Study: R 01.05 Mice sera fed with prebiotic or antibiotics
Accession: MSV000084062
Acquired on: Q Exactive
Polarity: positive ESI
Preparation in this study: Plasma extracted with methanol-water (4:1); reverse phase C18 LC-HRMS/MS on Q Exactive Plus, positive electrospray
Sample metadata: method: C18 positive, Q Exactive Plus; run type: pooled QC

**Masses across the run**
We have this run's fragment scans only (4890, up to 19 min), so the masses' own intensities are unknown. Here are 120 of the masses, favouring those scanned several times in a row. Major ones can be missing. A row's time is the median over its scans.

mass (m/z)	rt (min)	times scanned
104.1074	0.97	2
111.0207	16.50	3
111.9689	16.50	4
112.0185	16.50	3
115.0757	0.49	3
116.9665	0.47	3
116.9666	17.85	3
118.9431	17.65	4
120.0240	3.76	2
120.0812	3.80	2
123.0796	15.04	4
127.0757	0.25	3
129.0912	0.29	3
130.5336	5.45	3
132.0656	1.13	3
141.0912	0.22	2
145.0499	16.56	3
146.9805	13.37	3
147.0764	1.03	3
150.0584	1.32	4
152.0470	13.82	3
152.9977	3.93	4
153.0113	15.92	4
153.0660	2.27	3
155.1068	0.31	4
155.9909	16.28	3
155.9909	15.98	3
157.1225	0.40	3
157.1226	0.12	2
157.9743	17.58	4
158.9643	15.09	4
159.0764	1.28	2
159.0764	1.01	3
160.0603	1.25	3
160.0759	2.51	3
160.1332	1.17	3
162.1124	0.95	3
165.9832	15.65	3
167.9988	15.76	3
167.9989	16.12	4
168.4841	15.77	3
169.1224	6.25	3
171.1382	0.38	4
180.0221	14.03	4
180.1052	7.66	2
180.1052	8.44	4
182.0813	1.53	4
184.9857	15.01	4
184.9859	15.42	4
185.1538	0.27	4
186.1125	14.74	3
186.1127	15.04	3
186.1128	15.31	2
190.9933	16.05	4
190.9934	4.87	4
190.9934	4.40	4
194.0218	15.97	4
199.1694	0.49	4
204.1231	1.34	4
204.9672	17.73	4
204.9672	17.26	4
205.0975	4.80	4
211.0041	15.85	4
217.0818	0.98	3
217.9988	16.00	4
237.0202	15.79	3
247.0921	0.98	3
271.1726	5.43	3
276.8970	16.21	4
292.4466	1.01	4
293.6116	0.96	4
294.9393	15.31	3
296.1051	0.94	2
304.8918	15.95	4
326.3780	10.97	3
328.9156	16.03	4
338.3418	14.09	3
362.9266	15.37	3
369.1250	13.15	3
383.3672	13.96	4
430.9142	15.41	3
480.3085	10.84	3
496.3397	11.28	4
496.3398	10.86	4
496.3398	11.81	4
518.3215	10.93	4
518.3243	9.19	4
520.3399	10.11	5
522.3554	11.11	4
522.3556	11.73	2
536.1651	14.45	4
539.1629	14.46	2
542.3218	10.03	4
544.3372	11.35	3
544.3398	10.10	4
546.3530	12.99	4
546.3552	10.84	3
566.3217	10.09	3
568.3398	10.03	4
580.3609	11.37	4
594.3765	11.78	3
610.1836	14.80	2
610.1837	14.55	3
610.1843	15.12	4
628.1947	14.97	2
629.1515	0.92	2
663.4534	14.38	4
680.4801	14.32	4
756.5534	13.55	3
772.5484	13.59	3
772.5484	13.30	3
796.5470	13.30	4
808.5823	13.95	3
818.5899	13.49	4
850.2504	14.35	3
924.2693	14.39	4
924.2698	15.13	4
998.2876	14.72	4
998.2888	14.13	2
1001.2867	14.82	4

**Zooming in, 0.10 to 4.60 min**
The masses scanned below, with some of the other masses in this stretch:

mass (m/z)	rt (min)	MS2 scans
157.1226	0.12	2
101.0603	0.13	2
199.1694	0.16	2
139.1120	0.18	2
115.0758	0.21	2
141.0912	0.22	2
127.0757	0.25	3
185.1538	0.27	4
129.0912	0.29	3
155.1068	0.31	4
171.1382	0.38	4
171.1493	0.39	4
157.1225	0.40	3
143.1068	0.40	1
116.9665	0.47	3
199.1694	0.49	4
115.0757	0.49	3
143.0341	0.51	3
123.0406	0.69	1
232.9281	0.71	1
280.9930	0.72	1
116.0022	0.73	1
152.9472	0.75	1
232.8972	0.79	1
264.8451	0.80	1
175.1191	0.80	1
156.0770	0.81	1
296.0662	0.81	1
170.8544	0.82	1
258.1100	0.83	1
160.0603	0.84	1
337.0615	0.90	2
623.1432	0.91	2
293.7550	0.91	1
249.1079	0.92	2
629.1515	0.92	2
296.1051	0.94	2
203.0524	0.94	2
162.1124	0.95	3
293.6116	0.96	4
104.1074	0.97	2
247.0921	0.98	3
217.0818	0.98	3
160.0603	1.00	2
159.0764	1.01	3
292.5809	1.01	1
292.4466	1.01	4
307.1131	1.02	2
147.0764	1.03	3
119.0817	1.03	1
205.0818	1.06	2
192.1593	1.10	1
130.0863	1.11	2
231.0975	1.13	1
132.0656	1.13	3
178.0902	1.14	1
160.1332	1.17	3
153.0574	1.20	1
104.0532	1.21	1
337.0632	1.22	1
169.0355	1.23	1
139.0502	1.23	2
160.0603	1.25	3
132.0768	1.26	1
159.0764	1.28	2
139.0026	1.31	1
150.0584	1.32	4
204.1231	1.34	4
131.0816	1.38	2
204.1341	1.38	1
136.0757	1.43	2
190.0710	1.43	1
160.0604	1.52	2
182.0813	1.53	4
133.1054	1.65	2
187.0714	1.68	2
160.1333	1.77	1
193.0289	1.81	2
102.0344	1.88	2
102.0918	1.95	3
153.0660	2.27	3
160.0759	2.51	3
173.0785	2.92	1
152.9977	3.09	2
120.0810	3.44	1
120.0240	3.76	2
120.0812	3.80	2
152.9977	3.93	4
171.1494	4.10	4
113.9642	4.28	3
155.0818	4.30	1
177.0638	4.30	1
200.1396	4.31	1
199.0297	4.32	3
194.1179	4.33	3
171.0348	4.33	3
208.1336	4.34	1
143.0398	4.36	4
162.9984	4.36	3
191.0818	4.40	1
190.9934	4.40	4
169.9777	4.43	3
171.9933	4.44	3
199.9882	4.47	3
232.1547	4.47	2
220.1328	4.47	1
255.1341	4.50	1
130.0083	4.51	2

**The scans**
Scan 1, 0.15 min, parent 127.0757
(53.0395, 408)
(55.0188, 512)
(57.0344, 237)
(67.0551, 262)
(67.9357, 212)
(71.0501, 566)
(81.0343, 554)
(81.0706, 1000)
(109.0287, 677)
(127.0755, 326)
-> Ion formula C7H11O2+; adduct and structure open.
Annotated peaks:
53.0395 C4H5+
55.0188 C3H3O+
57.0344 C3H5O+
67.0551 C5H7+
71.0501 C4H7O+
81.0343 C5H5O+
81.0706 C6H9+
127.0755 C7H11O2+ precursor

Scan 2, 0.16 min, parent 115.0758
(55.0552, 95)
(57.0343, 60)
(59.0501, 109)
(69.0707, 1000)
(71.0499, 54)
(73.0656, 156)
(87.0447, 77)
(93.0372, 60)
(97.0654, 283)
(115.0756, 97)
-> C6H11O2+; most likely C6H10O2 as [M+H]+. No structure assigned. Likely class: Lactones.
Annotated peaks:
55.0552 C4H7+
57.0343 C3H5O+
59.0501 C3H7O+
69.0707 C5H9+
71.0499 C4H7O+
73.0656 C4H9O+
87.0447 C4H7O2+
97.0654 C6H9O+
115.0756 C6H11O2+ precursor

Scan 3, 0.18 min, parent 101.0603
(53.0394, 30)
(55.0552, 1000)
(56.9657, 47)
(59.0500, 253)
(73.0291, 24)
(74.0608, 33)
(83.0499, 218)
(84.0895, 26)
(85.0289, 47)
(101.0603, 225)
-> C5H9O2+; most likely C5H8O2 as [M+H]+. No structure assigned. Likely class: Lactones.
Annotated peaks:
55.0552 C4H7+
59.0500 C3H7O+
83.0499 C5H7O+
85.0289 C4H5O2+
101.0603 C5H9O2+ precursor
Candidates for C5H8O2 [M+H]+, with the chance of each:
31% 5-valerolactone, O=C1CCCCO1
9% pent-2-enoic acid, CCC=CC(=O)O
5% 4-ethyloxetan-2-one, CCC1CC(=O)O1
55% not listed

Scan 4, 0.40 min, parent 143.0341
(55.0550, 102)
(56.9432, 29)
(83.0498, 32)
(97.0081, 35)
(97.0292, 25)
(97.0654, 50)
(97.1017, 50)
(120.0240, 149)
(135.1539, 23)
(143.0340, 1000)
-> Ion formula C6H7O4+; adduct and structure open. A better scan would help confirm this.

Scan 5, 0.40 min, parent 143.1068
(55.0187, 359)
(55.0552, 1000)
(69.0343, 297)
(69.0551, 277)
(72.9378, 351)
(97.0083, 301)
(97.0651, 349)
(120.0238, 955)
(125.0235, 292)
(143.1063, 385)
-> Ion formula C8H15O2+; adduct and structure open.
Annotated peaks:
55.0187 C3H3O+
55.0552 C4H7+
69.0343 C4H5O+
97.0651 C6H9O+
143.1063 C8H15O2+ precursor
Candidates for C8H14O2 [M+H]+, with the chance of each:
8% 2-hydroxyoct-7-en-4-one, C=CCCC(=O)CC(C)O
4% 3-pentyloxirane-2-carbaldehyde, CCCCCC1OC1C=O
88% not listed

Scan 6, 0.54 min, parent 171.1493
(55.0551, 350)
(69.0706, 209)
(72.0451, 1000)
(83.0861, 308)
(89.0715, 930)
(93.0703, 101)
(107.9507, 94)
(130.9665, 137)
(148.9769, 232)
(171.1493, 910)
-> C9H19N2O+; most likely C9H18N2O as [M+H]+. No structure assigned.
Annotated peaks:
55.0551 C4H7+
69.0706 C5H9+
72.0451 C3H6NO+
83.0861 C6H11+
89.0715 C3H9N2O+
93.0703 C7H9+
171.1493 C9H19N2O+ precursor
Candidates for C9H18N2O [M+H]+, with the chance of each:
37% 3-Cyclohexyl-1,1-dimethylurea, CN(C)C(=O)NC1CCCCC1
63% not listed

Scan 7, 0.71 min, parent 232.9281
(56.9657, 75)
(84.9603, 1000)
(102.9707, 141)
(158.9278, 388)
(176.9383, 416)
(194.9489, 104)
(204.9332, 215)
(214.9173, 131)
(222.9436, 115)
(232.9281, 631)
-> Reads as inorganic or metal-containing ion.

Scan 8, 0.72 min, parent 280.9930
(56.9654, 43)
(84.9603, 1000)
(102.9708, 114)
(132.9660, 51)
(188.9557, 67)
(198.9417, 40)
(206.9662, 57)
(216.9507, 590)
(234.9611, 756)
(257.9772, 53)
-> Reads as inorganic or metal-containing ion.

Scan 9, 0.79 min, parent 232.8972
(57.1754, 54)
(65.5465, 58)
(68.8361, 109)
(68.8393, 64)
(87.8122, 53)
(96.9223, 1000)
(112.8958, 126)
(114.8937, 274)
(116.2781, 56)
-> Reads as inorganic or metal-containing ion.

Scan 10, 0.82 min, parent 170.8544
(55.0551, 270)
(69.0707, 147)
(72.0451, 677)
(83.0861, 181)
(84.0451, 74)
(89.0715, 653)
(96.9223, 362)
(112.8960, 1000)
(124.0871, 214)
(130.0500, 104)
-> No formula scored well. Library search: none.

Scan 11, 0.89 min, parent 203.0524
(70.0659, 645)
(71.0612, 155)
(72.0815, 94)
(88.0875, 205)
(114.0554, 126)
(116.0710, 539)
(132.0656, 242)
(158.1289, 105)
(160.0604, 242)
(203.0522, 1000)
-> No formula scored well. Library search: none.

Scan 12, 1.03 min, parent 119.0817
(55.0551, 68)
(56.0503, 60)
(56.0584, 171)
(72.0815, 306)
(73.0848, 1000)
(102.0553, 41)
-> Ion formula probably C4H11N2O2+. Much of the strong signal is not assigned to this ion.

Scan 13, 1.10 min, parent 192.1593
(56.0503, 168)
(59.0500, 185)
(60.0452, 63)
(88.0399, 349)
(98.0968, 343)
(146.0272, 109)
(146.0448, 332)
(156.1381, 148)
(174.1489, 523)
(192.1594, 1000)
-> [M+H]+ of C9H21NO3, probably Triisopropanolamine, CC(O)CN(CC(C)O)CC(C)O. Likely class: Organonitrogen compounds.
Annotated peaks:
56.0503 C3H6N+
59.0500 C3H7O+
60.0452 C2H6NO+
88.0399 C3H6NO2+
98.0968 C6H12N+
156.1381 C9H18NO+
174.1489 C9H20NO2+
192.1594 C9H22NO3+ precursor
Candidates for C9H21NO3 [M+H]+, with the chance of each:
77% Triisopropanolamine, CC(O)CN(CC(C)O)CC(C)O
23% not listed

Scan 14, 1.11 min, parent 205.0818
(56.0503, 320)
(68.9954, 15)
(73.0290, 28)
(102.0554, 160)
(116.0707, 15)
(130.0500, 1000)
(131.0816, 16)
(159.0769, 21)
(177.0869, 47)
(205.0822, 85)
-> C7H13N2O5+; most likely C7H12N2O5 as [M+H]+. No structure assigned.
Annotated peaks:
56.0503 C3H6N+
102.0554 C4H8NO2+
130.0500 C5H8NO3+
177.0869 C6H13N2O4+
205.0822 C7H13N2O5+ precursor
Candidates for C7H12N2O5 [M+H]+, with the chance of each:
18% O=CN(CCNCC(=O)O)CC(=O)O (in silico)
4% glycyl-glutamate, NCC(=O)NC(CCC(=O)O)C(=O)O
78% not listed

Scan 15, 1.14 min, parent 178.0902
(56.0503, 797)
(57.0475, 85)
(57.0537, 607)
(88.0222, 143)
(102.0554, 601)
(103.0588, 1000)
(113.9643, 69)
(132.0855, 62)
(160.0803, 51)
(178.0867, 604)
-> Ion formula C6H13N2O4+; adduct and structure open. The selected precursor is its M+1 isotope peak.

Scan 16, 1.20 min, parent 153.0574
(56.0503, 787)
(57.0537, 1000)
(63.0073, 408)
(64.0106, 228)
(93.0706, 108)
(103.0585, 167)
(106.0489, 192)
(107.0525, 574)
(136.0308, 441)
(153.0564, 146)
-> Losses from the precursor: NH3 to 136.0308, CH2O2 to 107.0525. No formula scored well. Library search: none.

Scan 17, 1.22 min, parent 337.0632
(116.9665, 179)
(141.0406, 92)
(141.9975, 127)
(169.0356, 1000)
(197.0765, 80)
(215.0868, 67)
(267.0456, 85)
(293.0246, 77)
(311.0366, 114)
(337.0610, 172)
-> Ion formula probably C10H9N8O6+.
Annotated peaks:
169.0356 C5H5N4O3+

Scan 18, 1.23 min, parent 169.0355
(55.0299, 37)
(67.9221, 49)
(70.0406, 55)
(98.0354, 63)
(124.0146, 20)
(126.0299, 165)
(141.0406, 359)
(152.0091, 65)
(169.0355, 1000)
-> C5H4N4O3, seen as [M+H]+. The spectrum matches Uric acid, O=c1[nH]c(=O)c2[nH]c(=O)[nH]c2[nH]1 (MSI level 2). (Organoheterocyclic compounds > Imidazopyrimidines).
Annotated peaks:
98.0354 C3H4N3O+
124.0146 C4H2N3O2+
126.0299 C4H4N3O2+
141.0406 C4H5N4O2+
169.0355 C5H5N4O3+ precursor

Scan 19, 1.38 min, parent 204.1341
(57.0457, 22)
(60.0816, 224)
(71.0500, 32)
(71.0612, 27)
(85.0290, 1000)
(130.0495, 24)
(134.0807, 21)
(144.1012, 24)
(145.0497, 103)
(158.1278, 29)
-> Ion formula probably C8H18N3O3+.
Annotated peaks:
60.0816 C3H10N+
85.0290 C4H5O2+

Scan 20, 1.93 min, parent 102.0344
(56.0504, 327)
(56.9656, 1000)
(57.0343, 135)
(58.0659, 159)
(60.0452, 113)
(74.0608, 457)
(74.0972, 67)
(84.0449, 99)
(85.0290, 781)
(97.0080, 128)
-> No formula scored well. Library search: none.

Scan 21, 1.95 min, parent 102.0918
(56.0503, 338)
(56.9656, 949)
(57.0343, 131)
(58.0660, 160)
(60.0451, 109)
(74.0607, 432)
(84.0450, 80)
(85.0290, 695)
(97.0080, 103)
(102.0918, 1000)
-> Ion formula probably C5H12NO+.

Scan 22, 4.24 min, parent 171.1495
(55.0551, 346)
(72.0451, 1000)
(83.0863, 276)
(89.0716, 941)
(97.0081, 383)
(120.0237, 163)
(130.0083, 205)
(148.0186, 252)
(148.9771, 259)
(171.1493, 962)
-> C9H19N2O+; most likely C9H18N2O as [M+H]+. No structure assigned.
Annotated peaks:
55.0551 C4H7+
72.0451 C3H6NO+
83.0863 C6H11+
89.0716 C3H9N2O+
171.1493 C9H19N2O+ precursor
Candidates for C9H18N2O [M+H]+, with the chance of each:
14% 3-Cyclohexyl-1,1-dimethylurea, CN(C)C(=O)NC1CCCCC1
3% N,N,4,4,6-pentamethyl-5,6-dihydro-1,3-oxazin-2-amine, CC1CC(C)(C)N=C(N(C)C)O1
83% not listed

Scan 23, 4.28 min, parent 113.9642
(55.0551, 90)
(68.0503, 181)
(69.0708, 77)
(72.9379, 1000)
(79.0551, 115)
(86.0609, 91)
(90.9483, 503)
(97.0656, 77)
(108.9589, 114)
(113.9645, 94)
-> Probably not a sample metabolite as such: iron adduct ion, FeC2H4NO+.

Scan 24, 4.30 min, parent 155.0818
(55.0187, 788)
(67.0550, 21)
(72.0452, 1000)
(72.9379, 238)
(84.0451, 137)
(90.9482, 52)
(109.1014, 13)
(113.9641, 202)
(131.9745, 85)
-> [M+H]+ of C7H10N2O2, probably N-N--Methylenebisacrylamide, C=CC(=O)NCNC(=O)C=C.
Annotated peaks:
55.0187 C3H3O+
72.0452 C3H6NO+
84.0451 C4H6NO+ from *CNC(=O)C=C
Candidates for C7H10N2O2 [M+H]+, with the chance of each:
85% N-N--Methylenebisacrylamide, C=CC(=O)NCNC(=O)C=C
3% N-[[(Z)-prop-1-enyl]carbamoyl]prop-2-enamide, C=CC(=O)NC(=O)NC=CC
12% not listed

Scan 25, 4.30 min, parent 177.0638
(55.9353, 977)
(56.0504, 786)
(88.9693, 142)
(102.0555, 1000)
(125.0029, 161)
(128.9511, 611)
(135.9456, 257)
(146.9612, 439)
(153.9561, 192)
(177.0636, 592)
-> Appears at about the same time as scan 24, and the two masses fit one molecule, C7H10N2O2, as [M+H]+ there and [M+Na]+ here. That would make the ion C7H10N2NaO2+.

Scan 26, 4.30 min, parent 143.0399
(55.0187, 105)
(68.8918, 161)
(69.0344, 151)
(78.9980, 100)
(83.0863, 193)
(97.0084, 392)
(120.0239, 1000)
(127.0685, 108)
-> No formula scored well. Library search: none.

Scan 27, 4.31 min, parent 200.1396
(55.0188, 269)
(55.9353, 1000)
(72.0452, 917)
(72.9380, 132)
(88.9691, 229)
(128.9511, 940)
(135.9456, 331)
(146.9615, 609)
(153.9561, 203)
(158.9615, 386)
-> No formula scored well. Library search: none.

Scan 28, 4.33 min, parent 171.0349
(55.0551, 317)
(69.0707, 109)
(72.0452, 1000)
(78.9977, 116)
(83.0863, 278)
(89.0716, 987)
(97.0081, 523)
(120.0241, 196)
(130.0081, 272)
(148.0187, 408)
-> No formula scored well. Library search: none.

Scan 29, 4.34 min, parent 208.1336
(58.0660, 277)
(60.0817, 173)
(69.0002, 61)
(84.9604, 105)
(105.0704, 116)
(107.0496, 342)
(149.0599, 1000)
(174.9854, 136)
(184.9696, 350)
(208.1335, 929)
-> Ion formula C12H18NO2+; adduct and structure open. A better scan would help confirm this.
Annotated peaks:
58.0660 C3H8N+
60.0817 C3H10N+
105.0704 C8H9+
107.0496 C7H7O+
149.0599 C9H9O2+
208.1335 C12H18NO2+ precursor

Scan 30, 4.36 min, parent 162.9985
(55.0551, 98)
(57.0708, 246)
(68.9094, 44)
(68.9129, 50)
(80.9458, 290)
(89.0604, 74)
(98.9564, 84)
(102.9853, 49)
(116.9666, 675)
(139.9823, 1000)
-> Reads as inorganic or metal-containing ion.

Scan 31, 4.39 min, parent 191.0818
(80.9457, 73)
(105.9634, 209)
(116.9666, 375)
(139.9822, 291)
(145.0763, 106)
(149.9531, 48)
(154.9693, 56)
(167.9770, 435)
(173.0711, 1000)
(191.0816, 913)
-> Ion formula C10H11N2O2+; adduct and structure open. A better scan would help confirm this.

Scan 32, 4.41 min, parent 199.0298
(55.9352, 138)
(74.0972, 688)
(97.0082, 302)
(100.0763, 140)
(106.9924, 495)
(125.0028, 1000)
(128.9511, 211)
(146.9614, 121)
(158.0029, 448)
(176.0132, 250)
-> No formula scored well. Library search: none.

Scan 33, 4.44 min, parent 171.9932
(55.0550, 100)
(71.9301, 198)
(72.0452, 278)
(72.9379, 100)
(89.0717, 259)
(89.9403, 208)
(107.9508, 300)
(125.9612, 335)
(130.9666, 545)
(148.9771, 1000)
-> Reads as inorganic or metal-containing ion.

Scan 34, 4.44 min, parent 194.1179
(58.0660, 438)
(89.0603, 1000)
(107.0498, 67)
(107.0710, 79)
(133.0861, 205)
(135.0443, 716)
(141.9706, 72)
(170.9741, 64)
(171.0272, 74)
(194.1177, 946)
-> Ion formula probably C11H16NO2+.
Annotated peaks:
58.0660 C3H8N+
107.0498 C7H7O+
135.0443 C8H7O2+
194.1177 C11H16NO2+ precursor
Candidates for C11H16NO2 [M]+, with the chance of each:
47% (3-carboxyphenyl)methyl-trimethylazanium, C[N+](C)(C)Cc1cccc(C(=O)O)c1
5% (4-carboxyphenyl)methyl-trimethylazanium, C[N+](C)(C)Cc1ccc(C(=O)O)cc1
48% not listed

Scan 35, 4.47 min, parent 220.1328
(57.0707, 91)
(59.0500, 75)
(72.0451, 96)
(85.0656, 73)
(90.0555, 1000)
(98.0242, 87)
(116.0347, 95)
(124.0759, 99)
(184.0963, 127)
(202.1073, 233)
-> Tentative formulas, best first: C13H18NO2+ 0.48. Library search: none.

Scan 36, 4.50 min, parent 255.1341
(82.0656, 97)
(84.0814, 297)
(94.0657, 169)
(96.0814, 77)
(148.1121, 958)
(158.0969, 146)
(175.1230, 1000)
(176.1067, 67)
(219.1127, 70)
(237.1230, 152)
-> Tentatively pyrraline, NC(CCCCn1c(C=O)ccc1CO)C(=O)O (C12H18N2O4, [M+H]+). Likely class: Carboxylic acids and derivatives.
Annotated peaks:
82.0656 C5H8N+
84.0814 C5H10N+
94.0657 C6H8N+
96.0814 C6H10N+
148.1121 C10H14N+
158.0969 C11H12N+
175.1230 C11H15N2+
Candidates for C12H18N2O4 [M+H]+, with the chance of each:
70% pyrraline, NC(CCCCn1c(C=O)ccc1CO)C(=O)O
4% NC(CCCCc1cc(CO)[nH]c1C=O)C(=O)O
26% not listed

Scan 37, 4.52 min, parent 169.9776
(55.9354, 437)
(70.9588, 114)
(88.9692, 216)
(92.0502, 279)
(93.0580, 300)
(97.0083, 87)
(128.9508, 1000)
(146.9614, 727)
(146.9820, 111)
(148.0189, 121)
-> Reads as inorganic or metal-containing ion.

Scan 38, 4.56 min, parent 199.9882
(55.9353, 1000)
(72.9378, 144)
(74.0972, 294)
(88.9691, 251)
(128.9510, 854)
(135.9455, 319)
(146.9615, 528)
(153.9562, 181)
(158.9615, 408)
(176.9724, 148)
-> Reads as inorganic or metal-containing ion.

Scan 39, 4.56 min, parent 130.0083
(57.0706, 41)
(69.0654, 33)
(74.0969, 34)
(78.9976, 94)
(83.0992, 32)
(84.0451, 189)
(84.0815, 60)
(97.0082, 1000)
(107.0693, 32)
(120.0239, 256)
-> Probably not a sample metabolite as such: aluminium adduct ion, AlC3H5NO3+.

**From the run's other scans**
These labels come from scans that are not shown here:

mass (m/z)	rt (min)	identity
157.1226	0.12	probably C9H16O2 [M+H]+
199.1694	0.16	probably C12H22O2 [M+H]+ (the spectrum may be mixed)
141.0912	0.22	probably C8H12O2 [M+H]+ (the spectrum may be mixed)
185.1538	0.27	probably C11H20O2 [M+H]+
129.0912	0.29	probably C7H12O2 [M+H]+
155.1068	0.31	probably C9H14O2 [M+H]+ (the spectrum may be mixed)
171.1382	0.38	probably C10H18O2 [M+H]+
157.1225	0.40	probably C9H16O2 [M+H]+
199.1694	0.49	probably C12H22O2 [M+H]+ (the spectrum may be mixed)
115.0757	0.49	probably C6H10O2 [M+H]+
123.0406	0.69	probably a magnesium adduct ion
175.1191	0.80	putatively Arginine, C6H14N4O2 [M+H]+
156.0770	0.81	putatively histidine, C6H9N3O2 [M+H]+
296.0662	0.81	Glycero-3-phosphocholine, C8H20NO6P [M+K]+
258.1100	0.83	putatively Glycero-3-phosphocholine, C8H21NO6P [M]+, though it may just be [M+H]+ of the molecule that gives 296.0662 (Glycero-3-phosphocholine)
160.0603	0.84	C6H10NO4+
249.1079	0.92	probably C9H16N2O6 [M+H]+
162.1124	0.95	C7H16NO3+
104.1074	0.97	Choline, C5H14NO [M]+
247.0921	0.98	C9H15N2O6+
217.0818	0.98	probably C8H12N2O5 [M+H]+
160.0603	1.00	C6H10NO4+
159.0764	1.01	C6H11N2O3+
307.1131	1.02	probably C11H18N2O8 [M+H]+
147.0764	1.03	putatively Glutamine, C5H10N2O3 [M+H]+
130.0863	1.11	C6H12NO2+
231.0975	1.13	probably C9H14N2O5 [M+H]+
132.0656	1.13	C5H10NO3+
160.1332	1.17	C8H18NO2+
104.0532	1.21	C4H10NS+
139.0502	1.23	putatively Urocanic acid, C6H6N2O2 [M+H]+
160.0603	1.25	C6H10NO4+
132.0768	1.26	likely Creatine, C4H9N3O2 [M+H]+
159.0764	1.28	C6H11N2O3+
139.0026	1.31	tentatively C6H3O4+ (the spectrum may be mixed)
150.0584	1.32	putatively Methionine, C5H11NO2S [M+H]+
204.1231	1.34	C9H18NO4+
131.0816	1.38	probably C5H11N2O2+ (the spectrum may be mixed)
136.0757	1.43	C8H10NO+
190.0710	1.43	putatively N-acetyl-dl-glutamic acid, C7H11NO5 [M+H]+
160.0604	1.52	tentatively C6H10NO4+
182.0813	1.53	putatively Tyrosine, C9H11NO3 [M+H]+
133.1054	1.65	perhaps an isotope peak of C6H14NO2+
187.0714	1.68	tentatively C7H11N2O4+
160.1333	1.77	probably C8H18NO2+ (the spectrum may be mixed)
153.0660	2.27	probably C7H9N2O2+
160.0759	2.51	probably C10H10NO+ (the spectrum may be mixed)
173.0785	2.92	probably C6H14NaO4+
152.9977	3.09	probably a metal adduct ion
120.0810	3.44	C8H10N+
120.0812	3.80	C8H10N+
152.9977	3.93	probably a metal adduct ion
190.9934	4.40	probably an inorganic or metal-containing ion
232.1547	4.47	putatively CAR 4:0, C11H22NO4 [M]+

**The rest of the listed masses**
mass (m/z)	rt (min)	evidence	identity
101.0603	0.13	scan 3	probably C5H8O2 [M+H]+
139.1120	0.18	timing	probably [M+H-H2O]+ of the molecule that gives 157.1226 (C9H16O2)
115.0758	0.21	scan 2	probably C6H10O2 [M+H]+
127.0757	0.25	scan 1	C7H11O2+
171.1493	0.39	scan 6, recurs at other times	probably C9H18N2O [M+H]+ (perhaps background, or a peak's tail)
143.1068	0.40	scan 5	C8H15O2+
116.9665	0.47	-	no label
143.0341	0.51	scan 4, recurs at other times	probably C6H7O4+ (perhaps background, or a peak's tail)
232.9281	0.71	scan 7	probably an inorganic or metal-containing ion
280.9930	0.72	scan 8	probably an inorganic or metal-containing ion
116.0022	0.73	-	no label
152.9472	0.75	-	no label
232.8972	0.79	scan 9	probably an inorganic or metal-containing ion
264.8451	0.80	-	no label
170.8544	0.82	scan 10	no label
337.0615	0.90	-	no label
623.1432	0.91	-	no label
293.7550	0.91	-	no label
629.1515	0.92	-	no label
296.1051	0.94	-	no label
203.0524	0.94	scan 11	no label
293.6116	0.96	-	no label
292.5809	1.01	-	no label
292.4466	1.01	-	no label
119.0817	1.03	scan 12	tentatively C4H11N2O2+ (the spectrum may be mixed)
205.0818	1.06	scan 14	probably C7H12N2O5 [M+H]+
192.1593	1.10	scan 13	likely Triisopropanolamine, C9H21NO3 [M+H]+, usually a lab contaminant
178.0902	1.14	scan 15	perhaps an isotope peak of C6H13N2O4+
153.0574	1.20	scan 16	no label
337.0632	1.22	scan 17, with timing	probably [2M+H]+ of the molecule that gives 169.0355 (putatively Uric acid)
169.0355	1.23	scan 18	putatively Uric acid, C5H4N4O3 [M+H]+
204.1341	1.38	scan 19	tentatively C8H18N3O3+
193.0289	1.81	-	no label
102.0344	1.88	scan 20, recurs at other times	no label (perhaps background, or a peak's tail)
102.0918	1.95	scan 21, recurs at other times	tentatively C5H12NO+ (perhaps background, or a peak's tail)
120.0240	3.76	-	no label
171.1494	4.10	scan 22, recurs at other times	probably C9H18N2O [M+H]+ (perhaps background, or a peak's tail)
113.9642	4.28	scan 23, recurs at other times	probably an iron adduct ion (perhaps background, or a peak's tail)
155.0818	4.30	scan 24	likely N-N--Methylenebisacrylamide, C7H10N2O2 [M+H]+
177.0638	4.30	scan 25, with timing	probably [M+Na]+ of the molecule that gives 155.0818 (likely N-N--Methylenebisacrylamide)
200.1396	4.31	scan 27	no label
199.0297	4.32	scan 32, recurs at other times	no label (perhaps background, or a peak's tail)
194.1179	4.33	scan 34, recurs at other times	tentatively C11H16NO2+ (perhaps background, or a peak's tail)
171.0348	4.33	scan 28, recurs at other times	no label (perhaps background, or a peak's tail)
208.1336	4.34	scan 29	probably C12H18NO2+
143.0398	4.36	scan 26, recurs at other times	no label (perhaps background, or a peak's tail)
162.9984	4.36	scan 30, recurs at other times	probably an inorganic or metal-containing ion (perhaps background, or a peak's tail)
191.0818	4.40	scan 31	probably C10H11N2O2+
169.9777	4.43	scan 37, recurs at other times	probably an inorganic or metal-containing ion (perhaps background, or a peak's tail)
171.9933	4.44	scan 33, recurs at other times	probably an inorganic or metal-containing ion (perhaps background, or a peak's tail)
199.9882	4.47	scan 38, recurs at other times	probably an inorganic or metal-containing ion (perhaps background, or a peak's tail)
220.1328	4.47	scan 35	no label
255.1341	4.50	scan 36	tentatively pyrraline, C12H18N2O4 [M+H]+
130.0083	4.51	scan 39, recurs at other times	probably an aluminium adduct ion (perhaps background, or a peak's tail)

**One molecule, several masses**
- At 0.12 min, 2 masses probably come from one molecule, C9H16O2: 157.1226 [M+H]+ and 139.1120 [M+H-H2O]+.
- At 1.23 min, 2 masses probably come from one molecule, putatively Uric acid (C5H4N4O3): 169.0355 [M+H]+ and 337.0632 [2M+H]+.
- At 4.30 min, 2 masses probably come from one molecule, likely N-N--Methylenebisacrylamide (C7H10N2O2): 155.0818 [M+H]+ and 177.0638 [M+Na]+.